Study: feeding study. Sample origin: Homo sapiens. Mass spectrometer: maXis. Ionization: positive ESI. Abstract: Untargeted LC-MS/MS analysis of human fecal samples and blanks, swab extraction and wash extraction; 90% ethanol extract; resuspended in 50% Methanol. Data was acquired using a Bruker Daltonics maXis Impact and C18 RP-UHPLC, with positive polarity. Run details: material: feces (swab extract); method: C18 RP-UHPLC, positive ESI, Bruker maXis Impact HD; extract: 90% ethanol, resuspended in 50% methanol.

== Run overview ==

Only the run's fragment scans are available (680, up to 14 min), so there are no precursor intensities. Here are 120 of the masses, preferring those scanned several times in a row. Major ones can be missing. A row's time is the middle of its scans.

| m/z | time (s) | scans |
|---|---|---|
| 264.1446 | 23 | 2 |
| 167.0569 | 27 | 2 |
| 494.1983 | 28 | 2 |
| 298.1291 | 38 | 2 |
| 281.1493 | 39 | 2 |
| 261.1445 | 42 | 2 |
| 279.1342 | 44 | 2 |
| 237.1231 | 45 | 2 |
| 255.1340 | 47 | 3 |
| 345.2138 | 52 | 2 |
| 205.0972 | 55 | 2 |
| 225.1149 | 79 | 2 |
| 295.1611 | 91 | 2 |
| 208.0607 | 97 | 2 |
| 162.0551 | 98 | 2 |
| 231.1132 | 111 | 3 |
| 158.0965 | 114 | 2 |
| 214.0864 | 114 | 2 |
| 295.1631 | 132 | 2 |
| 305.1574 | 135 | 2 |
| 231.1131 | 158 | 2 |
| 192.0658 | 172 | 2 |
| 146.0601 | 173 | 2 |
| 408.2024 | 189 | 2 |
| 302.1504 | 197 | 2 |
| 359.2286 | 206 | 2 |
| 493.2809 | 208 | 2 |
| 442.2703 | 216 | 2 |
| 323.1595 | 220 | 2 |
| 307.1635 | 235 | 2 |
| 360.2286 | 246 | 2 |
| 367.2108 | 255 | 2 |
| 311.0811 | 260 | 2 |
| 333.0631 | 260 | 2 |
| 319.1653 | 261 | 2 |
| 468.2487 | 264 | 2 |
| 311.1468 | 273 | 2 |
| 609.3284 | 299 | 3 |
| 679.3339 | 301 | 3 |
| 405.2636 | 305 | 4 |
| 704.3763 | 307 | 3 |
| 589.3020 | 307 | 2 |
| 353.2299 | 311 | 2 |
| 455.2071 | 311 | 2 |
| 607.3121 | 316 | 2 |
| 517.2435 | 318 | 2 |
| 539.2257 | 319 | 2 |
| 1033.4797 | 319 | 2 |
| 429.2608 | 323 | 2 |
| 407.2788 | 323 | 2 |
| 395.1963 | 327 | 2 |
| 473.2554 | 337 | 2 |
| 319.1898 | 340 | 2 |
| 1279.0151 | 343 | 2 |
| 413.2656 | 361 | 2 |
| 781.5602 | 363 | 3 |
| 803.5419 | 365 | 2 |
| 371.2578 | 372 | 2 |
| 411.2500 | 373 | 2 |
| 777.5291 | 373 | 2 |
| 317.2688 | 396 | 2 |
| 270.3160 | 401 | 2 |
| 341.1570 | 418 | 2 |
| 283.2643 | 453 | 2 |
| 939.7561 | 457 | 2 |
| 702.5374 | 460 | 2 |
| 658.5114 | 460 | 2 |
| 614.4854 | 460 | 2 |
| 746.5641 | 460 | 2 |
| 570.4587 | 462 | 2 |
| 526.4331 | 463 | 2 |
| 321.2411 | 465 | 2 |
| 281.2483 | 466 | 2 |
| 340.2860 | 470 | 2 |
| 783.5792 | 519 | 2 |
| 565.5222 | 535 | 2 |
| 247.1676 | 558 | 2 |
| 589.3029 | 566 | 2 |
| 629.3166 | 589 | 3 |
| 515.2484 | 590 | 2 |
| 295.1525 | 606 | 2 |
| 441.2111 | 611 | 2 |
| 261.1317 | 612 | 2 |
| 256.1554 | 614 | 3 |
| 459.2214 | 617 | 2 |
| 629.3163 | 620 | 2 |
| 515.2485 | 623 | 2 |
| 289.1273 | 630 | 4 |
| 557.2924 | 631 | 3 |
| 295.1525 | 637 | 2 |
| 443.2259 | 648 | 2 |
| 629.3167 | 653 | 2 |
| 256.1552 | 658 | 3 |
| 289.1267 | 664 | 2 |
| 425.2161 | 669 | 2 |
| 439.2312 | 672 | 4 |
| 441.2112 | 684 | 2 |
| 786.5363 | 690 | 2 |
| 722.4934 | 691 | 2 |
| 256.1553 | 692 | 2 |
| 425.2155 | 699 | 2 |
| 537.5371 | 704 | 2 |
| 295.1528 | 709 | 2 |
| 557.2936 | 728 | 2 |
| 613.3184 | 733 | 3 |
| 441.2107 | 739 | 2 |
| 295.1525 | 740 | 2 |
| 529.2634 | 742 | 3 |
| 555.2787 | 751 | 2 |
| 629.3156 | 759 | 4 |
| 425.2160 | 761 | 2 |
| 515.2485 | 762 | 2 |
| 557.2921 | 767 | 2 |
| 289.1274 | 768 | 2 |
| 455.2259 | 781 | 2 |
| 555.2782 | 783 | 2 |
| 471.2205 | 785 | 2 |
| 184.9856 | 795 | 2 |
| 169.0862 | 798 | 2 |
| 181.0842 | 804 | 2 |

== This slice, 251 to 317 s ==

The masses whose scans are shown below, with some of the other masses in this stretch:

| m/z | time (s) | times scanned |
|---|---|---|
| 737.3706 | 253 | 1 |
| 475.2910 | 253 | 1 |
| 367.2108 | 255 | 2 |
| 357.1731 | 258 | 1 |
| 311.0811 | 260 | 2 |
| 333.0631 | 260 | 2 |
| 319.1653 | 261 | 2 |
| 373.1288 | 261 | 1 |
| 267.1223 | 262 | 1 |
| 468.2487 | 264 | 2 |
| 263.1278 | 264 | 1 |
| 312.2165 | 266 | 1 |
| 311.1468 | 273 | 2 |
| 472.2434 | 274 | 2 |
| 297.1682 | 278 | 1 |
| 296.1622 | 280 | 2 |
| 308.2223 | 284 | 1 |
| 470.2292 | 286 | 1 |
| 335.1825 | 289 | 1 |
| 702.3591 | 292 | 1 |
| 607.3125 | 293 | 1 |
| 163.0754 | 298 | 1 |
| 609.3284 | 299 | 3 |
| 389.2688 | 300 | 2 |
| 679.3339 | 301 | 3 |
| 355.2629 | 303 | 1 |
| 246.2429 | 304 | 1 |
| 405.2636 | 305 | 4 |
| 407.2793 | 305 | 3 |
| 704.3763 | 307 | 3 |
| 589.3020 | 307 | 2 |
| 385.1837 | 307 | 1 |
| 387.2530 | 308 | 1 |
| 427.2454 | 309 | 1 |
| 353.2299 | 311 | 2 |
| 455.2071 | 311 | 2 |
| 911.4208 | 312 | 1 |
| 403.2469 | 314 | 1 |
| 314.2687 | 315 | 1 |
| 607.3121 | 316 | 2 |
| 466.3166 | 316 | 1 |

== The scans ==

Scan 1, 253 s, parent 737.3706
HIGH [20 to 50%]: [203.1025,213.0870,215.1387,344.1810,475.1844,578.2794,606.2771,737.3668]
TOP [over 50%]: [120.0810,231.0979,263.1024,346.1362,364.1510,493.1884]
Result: By mass alone: 120.0810 C8H10N+. Often a marker: 120.0810 (phenylalanine immonium); isomers are possible.

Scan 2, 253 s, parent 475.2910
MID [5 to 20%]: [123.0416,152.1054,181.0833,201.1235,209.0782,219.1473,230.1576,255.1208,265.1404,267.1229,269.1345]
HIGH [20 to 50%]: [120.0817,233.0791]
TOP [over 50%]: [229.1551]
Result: Ion C25H39N4O5+, likely [M+H]+ of C25H38N4O5; structure open. A better scan would help confirm this.
Structure candidates for C25H38N4O5 [M+H]+, most likely first: CCC(C)C(NC(=O)C1CCCN1C(=O)C(Cc1ccccc1)NC(=O)C(N)C(C)C)C(=O)O (in silico), p=11% | CC(C)CC(NC(=O)C1CCCN1C(=O)C(Cc1ccccc1)NC(=O)C(N)C(C)C)C(=O)O (in silico), p=4% | other, p=85%
Annotated peaks: 120.0817 C8H10N+ | 181.0833 C5H13N2O5+ | 201.1235 C9H17N2O3+ | 229.1551 C11H21N2O3+ | 267.1229 C14H19O5+

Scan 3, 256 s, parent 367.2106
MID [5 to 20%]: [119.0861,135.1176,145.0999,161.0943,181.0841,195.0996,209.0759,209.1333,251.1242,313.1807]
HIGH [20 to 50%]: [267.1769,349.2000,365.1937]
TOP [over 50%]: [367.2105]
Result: Tentative composition C20H31O6+.
Annotated peaks: 119.0861 C9H11+ | 135.1176 C10H15+ | 267.1769 C19H23O+ | 313.1807 C20H25O3+ (3 H2O lost) | 349.2000 C20H29O5+ (H2O lost) | 367.2105 C20H31O6+ precursor

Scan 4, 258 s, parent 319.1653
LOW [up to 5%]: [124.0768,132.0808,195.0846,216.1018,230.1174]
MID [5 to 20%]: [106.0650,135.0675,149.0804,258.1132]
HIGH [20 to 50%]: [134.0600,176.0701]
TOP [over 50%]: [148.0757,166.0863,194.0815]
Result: Ion C17H23N2O4+, likely [M+H]+ of C17H22N2O4; structure open.
Annotated peaks: 106.0650 C7H8N+ | 124.0768 C7H10NO+ | 132.0808 C9H10N+ | 134.0600 C8H8NO+ | 148.0757 C9H10NO+ | 166.0863 C9H12NO2+ | 176.0701 C10H10NO2+ | 194.0815 C10H12NO3+ | 216.1018 C13H14NO2+ | 230.1174 C14H16NO2+ (C3H7NO2 lost) | 258.1132 C15H16NO3+ (C2H7NO lost)

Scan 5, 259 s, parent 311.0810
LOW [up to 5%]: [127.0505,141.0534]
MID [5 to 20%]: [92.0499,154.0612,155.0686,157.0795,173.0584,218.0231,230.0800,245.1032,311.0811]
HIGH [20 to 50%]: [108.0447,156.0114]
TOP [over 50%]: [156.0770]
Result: Likely Sulfadimethoxine, COc1cc(NS(=O)(=O)c2ccc(N)cc2)nc(OC)n1 (C12H14N4O4S, [M+H]+). Likely class: Benzene and substituted derivatives.
Structure candidates for C12H14N4O4S [M+H]+, most likely first: Sulfadimethoxine, COc1cc(NS(=O)(=O)c2ccc(N)cc2)nc(OC)n1, p=79% | sulphamoprine, COc1cc(OC)nc(NS(=O)(=O)c2ccc(N)cc2)n1, p=9% | Sulfadoxine, COc1ncnc(NS(=O)(=O)c2ccc(N)cc2)c1OC, p=5% | other, p=7%
Annotated peaks: 92.0499 C6H6N+ | 108.0447 C6H6NO+ | 127.0505 C5H7N2O2+ | 154.0612 C6H8N3O2+ | 156.0114 C6H6NO2S+ | 156.0770 C6H10N3O2+ | 218.0231 C6H8N3O4S+ (C6H7N lost) | 245.1032 C12H13N4O2+ (H2O2S lost) | 311.0811 C12H15N4O4S+ precursor

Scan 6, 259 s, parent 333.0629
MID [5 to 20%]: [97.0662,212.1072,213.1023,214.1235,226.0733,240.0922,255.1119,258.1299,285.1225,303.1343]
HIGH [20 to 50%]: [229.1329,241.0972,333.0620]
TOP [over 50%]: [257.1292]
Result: Appears at about the same time as scan 5, and together they fit one molecule, C12H14N4O4S, as [M+H]+ there and [M+Na]+ here. That would make the ion C12H14N4NaO4S+.

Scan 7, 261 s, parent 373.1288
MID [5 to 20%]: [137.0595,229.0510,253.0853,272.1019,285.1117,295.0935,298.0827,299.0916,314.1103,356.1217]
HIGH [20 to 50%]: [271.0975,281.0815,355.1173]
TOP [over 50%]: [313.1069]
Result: Tentative composition C20H21O7+.
Annotated peaks: 229.0510 C13H9O4+ | 253.0853 C16H13O3+ | 271.0975 C16H15O4+ | 281.0815 C17H13O4+ (C3H8O3 lost) | 285.1117 C17H17O4+ (C3H4O3 lost) | 299.0916 C17H15O5+ (C3H6O2 lost) | 313.1069 C18H17O5+ (C2H4O2 lost) | 355.1173 C20H19O6+ (H2O lost)

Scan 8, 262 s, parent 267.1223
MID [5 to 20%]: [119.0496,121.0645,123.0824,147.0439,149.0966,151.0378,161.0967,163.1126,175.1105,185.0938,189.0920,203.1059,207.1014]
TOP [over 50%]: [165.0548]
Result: Composition C14H19O5+; not identified further.
Annotated peaks: 119.0496 C8H7O+ | 121.0645 C8H9O+ | 147.0439 C9H7O2+ | 149.0966 C10H13O+ | 151.0378 C8H7O3+ | 161.0967 C11H13O+ | 163.1126 C11H15O+ | 165.0548 C9H9O3+ | 189.0920 C12H13O2+ (C2H6O3 lost) | 203.1059 C13H15O2+ (CH2O2 + H2O lost) | 207.1014 C12H15O3+ (C2H4O2 lost)

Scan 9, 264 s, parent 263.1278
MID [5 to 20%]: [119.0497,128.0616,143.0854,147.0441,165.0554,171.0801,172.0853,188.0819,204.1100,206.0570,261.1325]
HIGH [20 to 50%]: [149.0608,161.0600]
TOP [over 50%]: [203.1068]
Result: Composition C15H19O4+; not identified further.
Annotated peaks: 119.0497 C8H7O+ | 143.0854 C11H11+ | 147.0441 C9H7O2+ | 149.0608 C9H9O2+ | 161.0600 C10H9O2+ | 165.0554 C9H9O3+ (C6H10O lost) | 171.0801 C12H11O+ (C3H8O3 lost) | 203.1068 C13H15O2+ (C2H4O2 lost)

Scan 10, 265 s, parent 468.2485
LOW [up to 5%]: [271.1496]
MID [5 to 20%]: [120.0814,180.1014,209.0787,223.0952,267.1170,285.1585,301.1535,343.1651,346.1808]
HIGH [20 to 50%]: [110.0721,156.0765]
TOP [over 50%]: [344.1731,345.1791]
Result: Tentative composition C26H34N3O5+. Possibly formed in the source.
Annotated peaks: 110.0721 C5H8N3+ | 120.0814 C8H10N+ | 156.0765 C6H10N3O2+ | 180.1014 C10H14NO2+ | 271.1496 C21H19+ | 285.1585 C17H21N2O2+ | 301.1535 C17H21N2O3+ | 343.1651 C19H23N2O4+ | 345.1791 C19H25N2O4+

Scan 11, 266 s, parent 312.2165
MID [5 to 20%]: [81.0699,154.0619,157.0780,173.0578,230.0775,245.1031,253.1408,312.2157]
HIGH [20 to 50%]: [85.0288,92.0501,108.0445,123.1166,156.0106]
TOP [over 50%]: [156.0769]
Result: By mass alone: 92.0501 C6H6N+, 85.0288 C4H5O2+, 81.0699 C6H9+.

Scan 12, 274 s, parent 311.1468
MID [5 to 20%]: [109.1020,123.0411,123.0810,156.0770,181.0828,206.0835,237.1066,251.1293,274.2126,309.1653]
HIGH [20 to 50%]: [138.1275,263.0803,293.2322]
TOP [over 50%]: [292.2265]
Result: Tentative composition C14H24NaO6+. The call may need more than this one scan. Some main peaks are unassigned, so the spectrum may be mixed.

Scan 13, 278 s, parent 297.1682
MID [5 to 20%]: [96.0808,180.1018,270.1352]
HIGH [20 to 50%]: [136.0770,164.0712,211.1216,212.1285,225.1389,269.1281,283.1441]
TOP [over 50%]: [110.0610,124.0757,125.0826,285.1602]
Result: By mass alone: 136.0770 C8H10NO+, 110.0610 C6H8NO+, 96.0808 C6H10N+. Often a marker: 136.0770 (tyrosine immonium); isomers are possible.

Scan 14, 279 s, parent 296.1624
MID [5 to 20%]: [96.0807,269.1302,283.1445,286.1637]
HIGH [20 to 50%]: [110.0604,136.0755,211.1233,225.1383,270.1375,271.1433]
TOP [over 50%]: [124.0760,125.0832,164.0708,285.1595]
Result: By mass alone: 96.0807 C6H10N+.

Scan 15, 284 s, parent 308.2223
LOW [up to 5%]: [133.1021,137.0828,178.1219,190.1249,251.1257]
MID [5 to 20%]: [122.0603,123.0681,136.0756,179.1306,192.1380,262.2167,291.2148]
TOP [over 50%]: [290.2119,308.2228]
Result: Ion C18H30NO3+, likely [M+H]+ of C18H29NO3; structure open. Likely class: Pyridines and derivatives.
Annotated peaks: 122.0603 C7H8NO+ | 136.0756 C8H10NO+ | 178.1219 C11H16NO+ | 192.1380 C12H18NO+ | 262.2167 C17H28NO+ (CH2O2 lost) | 290.2119 C18H28NO2+ (H2O lost) | 308.2228 C18H30NO3+ precursor

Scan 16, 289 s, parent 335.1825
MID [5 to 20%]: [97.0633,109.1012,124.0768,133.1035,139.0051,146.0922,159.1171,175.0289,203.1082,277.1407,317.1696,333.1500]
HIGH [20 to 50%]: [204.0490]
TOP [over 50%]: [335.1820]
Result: By mass alone: 159.1171 C12H15+, 124.0768 C7H10NO+, 109.1012 C8H13+.

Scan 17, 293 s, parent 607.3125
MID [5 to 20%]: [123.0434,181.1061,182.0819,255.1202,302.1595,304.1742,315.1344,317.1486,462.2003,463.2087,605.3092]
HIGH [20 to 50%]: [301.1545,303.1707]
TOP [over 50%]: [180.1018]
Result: Ion C33H43N4O7+, likely [M+H]+ of C33H42N4O7; structure open. Likely class: Tetrapyrroles and derivatives.
Annotated peaks: 180.1018 C10H14NO2+ | 182.0819 C9H12NO3+ | 255.1202 C8H19N2O7+ | 301.1545 C17H21N2O3+ | 303.1707 C17H23N2O3+ | 315.1344 C17H19N2O4+ | 462.2003 C26H28N3O5+ | 463.2087 C28H31O6+

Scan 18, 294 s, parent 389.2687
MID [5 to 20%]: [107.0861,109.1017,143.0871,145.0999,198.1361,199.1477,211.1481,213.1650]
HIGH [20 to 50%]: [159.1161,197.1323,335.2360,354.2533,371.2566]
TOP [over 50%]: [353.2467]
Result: Composition C24H37O4+; not identified further. Likely class: Steroids and steroid derivatives.
Annotated peaks: 107.0861 C8H11+ | 109.1017 C8H13+ | 159.1161 C12H15+ | 197.1323 C15H17+ | 199.1477 C15H19+ | 211.1481 C16H19+ | 213.1650 C16H21+ | 335.2360 C24H31O+ (3 H2O lost) | 353.2467 C24H33O2+ (2 H2O lost) | 371.2566 C24H35O3+ (H2O lost)

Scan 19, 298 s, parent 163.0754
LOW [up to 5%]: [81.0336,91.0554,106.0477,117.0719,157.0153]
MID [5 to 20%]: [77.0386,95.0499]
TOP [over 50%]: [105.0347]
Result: Composition C10H11O2+; not identified further.
Annotated peaks: 77.0386 C6H5+ (C4H6O2 lost) | 81.0336 C5H5O+ (C5H6O lost) | 91.0554 C7H7+ (C3H4O2 lost) | 95.0499 C6H7O+ (C4H4O lost) | 105.0347 C7H5O+ (C3H6O lost)

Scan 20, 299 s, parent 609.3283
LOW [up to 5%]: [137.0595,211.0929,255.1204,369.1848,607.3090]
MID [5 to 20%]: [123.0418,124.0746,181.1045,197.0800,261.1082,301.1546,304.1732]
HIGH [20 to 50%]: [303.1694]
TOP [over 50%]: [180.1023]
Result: Ion C33H45N4O7+, likely [M+H]+ of C33H44N4O7; structure open. Likely class: Tetrapyrroles and derivatives.
Annotated peaks: 180.1023 C10H14NO2+ | 255.1204 C8H19N2O7+ | 261.1082 C10H17N2O6+ | 301.1546 C17H21N2O3+ | 303.1694 C17H23N2O3+ | 369.1848 C26H25O2+

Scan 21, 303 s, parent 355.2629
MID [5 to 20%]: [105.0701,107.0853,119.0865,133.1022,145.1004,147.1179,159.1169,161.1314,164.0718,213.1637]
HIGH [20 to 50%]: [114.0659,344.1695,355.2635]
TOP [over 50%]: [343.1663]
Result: Tentative composition C24H35O2+. Some main peaks are unassigned, so the spectrum may be mixed.

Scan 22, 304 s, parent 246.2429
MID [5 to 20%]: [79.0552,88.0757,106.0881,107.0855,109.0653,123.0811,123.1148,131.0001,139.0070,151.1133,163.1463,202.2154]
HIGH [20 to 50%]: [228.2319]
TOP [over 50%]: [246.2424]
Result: Composition C14H32NO2+; not identified further.

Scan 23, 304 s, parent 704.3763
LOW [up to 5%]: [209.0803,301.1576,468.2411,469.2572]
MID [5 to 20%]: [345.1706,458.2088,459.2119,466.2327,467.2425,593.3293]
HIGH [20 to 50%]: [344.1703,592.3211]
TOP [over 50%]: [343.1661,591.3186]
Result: Ranked ion formulas (unconfirmed): C34H59NO12P+ 0.09.

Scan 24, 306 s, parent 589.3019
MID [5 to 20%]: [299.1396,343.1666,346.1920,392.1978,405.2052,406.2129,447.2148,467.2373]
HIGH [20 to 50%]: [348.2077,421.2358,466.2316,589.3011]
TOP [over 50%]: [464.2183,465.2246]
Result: Ion C33H41N4O6+, likely [M+H]+ of C33H40N4O6; structure open. Likely class: Tetrapyrroles and derivatives.
Structure candidates for C33H40N4O6 [M+H]+, most likely first: CC=C1C(=CC2=NC(=Cc3[nH]c(CC4NC(=O)C(CC)=C4C)c(C)c3CCC(=O)O)C(CCC(=O)O)=C2C)NC(=O)C1C (in silico), p=13% | other, p=87%
Annotated peaks: 299.1396 C17H19N2O3+ | 343.1666 C19H23N2O4+ | 346.1920 C22H24N3O+ | 348.2077 C22H26N3O+ | 392.1978 C23H26N3O3+ | 406.2129 C24H28N3O3+ | 447.2148 C28H31O5+ | 464.2183 C26H30N3O5+ | 465.2246 C28H33O6+ | 466.2316 C26H32N3O5+

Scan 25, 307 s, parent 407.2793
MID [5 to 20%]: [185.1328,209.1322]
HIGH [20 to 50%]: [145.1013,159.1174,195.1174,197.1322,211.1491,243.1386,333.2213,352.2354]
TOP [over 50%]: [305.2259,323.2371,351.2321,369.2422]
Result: Composition C24H39O5+; not identified further. Likely class: Steroids and steroid derivatives.
Annotated peaks: 145.1013 C11H13+ | 159.1174 C12H15+ | 185.1328 C14H17+ | 195.1174 C15H15+ | 197.1322 C15H17+ | 209.1322 C16H17+ | 211.1491 C16H19+ | 305.2259 C23H29+ | 323.2371 C23H31O+

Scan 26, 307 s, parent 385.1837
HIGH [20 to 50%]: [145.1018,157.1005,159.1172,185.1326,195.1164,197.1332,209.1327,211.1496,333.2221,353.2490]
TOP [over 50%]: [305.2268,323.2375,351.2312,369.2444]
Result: Mass differences fit SO3 to 305.2268. By mass alone: 159.1172 C12H15+, 145.1018 C11H13+.

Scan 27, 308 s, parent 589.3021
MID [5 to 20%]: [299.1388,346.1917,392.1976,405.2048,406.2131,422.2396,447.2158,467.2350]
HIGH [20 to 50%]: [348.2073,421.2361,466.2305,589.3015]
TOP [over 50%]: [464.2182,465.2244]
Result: Ion C33H41N4O6+, likely [M+H]+ of C33H40N4O6; structure open. Likely class: Tetrapyrroles and derivatives.
Structure candidates for C33H40N4O6 [M+H]+, most likely first: CC=C1C(=CC2=NC(=Cc3[nH]c(CC4NC(=O)C(CC)=C4C)c(C)c3CCC(=O)O)C(CCC(=O)O)=C2C)NC(=O)C1C (in silico), p=13% | other, p=87%
Annotated peaks: 299.1388 C17H19N2O3+ | 346.1917 C22H24N3O+ | 348.2073 C22H26N3O+ | 392.1976 C23H26N3O3+ | 406.2131 C24H28N3O3+ | 447.2158 C28H31O5+ | 464.2182 C26H30N3O5+ | 465.2244 C28H33O6+ | 589.3015 C33H41N4O6+ precursor

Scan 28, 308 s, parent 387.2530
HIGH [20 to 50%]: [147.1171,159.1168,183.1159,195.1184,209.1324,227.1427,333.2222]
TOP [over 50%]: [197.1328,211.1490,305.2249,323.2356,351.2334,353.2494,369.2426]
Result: Composition C24H35O4+; not identified further. Likely class: Steroids and steroid derivatives.
Annotated peaks: 147.1171 C11H15+ | 159.1168 C12H15+ | 183.1159 C14H15+ | 195.1184 C15H15+ | 197.1328 C15H17+ | 209.1324 C16H17+ | 211.1490 C16H19+ | 227.1427 C16H19O+ | 305.2249 C23H29+ | 323.2356 C23H31O+ (CH2O2 + H2O lost) | 333.2222 C24H29O+ (3 H2O lost) | 351.2334 C24H31O2+ (2 H2O lost) | 369.2426 C24H33O3+ (H2O lost)

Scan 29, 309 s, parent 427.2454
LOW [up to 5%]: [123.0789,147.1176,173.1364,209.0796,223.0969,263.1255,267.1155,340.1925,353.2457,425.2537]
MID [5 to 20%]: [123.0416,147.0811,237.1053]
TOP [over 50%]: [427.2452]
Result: Tentative composition C24H36NaO5+.
Annotated peaks: 147.0811 C10H11O+ | 147.1176 C11H15+ | 223.0969 C12H15O4+ | 263.1255 C13H20NaO4+ | 353.2457 C22H34NaO2+ (C2H2O3 lost) | 427.2452 C24H36NaO5+ precursor

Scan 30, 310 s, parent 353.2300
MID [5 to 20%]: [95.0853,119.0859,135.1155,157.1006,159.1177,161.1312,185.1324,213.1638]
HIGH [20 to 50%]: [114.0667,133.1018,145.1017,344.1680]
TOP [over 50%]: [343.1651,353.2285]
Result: By mass alone: 159.1177 C12H15+, 145.1017 C11H13+, 133.1018 C10H13+, 119.0859 C9H11+.

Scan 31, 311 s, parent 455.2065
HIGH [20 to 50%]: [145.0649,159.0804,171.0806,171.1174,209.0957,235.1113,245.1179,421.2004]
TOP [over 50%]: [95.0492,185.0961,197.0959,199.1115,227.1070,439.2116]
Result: Composition C26H31O7+; not identified further.
Annotated peaks: 95.0492 C6H7O+ | 145.0649 C10H9O+ | 159.0804 C11H11O+ | 171.0806 C12H11O+ | 171.1174 C13H15+ | 185.0961 C13H13O+ | 197.0959 C14H13O+ | 199.1115 C14H15O+ | 209.0957 C15H13O+ | 227.1070 C15H15O2+ | 235.1113 C17H15O+ | 245.1179 C15H17O3+

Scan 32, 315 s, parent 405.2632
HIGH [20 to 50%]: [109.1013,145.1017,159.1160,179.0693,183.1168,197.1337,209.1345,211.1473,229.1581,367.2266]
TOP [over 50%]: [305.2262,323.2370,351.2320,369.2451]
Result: C24H36O5, [M+H]+: 3a-7,12-diketo-cholanic-acid or an isomer (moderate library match). CC(CCC(=O)O)C1CCC2C3C(=O)CC4CC(O)CCC4(C)C3CC(=O)C12C. (Lipids and lipid-like molecules > Steroids and steroid derivatives).
Annotated peaks: 109.1013 C8H13+ | 145.1017 C11H13+ | 159.1160 C12H15+ | 183.1168 C14H15+ | 197.1337 C15H17+ | 209.1345 C16H17+ | 211.1473 C16H19+ | 229.1581 C16H21O+ | 305.2262 C23H29+ | 323.2370 C23H31O+ | 351.2320 C24H31O2+ (3 H2O lost) | 369.2451 C24H33O3+ (2 H2O lost)

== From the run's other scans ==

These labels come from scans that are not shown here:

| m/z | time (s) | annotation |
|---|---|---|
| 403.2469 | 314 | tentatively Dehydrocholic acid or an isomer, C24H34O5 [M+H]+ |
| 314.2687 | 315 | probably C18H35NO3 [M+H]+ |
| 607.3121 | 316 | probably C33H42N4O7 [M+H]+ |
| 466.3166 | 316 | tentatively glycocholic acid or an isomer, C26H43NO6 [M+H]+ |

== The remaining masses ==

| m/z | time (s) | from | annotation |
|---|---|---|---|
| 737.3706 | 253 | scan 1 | unlabelled |
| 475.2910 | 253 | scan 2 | probably C25H38N4O5 [M+H]+ |
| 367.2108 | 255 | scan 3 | tentatively C20H31O6+ |
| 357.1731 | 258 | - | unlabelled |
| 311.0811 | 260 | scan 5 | likely Sulfadimethoxine, C12H14N4O4S [M+H]+, often an added standard |
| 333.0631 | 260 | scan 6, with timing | probably [M+Na]+ of the molecule that gives 311.0811 (likely Sulfadimethoxine), often an added standard |
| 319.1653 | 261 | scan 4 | probably C17H22N2O4 [M+H]+ |
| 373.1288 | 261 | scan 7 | tentatively C20H21O7+ |
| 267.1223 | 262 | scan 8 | C14H19O5+ |
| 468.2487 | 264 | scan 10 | tentatively C26H34N3O5+ |
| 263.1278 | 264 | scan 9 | C15H19O4+ |
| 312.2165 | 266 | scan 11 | unlabelled |
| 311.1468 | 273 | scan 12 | tentatively C14H24NaO6+ (the spectrum may be mixed) |
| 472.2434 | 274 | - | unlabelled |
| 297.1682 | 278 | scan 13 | unlabelled |
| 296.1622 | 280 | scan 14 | unlabelled |
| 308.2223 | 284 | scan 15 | probably C18H29NO3 [M+H]+ |
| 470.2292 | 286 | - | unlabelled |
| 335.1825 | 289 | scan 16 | unlabelled |
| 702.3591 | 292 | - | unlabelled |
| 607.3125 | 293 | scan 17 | probably C33H42N4O7 [M+H]+ |
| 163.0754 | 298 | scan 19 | C10H11O2+ |
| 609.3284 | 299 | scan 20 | probably C33H44N4O7 [M+H]+ |
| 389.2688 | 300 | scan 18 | C24H37O4+ |
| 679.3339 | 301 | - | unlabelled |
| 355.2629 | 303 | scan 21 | tentatively C24H35O2+ (the spectrum may be mixed) |
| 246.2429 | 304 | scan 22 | probably C14H32NO2+ |
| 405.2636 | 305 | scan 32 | tentatively 3a-7,12-diketo-cholanic-acid or an isomer, C24H36O5 [M+H]+ |
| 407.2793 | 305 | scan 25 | C24H39O5+ |
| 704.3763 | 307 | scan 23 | unlabelled |
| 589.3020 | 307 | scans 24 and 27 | probably C33H40N4O6 [M+H]+ |
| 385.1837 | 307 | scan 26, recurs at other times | unlabelled (perhaps background, or a peak's tail) |
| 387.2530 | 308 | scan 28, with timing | probably [M+H-H2O]+ of the molecule that gives 405.2636 (tentatively 3a-7,12-diketo-cholanic-acid or an isomer) |
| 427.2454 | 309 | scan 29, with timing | probably [M+Na]+ of the molecule that gives 405.2636 (tentatively 3a-7,12-diketo-cholanic-acid or an isomer) |
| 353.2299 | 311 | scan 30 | unlabelled |
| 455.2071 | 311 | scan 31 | C26H31O7+ |
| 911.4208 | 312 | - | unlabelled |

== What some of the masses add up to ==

- At 260 s, 2 masses probably come from one molecule, likely Sulfadimethoxine (C12H14N4O4S), often an added standard: 311.0811 [M+H]+ and 333.0631 [M+Na]+.
- At 305 s, 3 masses probably come from one molecule, tentatively 3a-7,12-diketo-cholanic-acid or an isomer (C24H36O5): 405.2636 [M+H]+, 427.2454 [M+Na]+ and 387.2530 [M+H-H2O]+.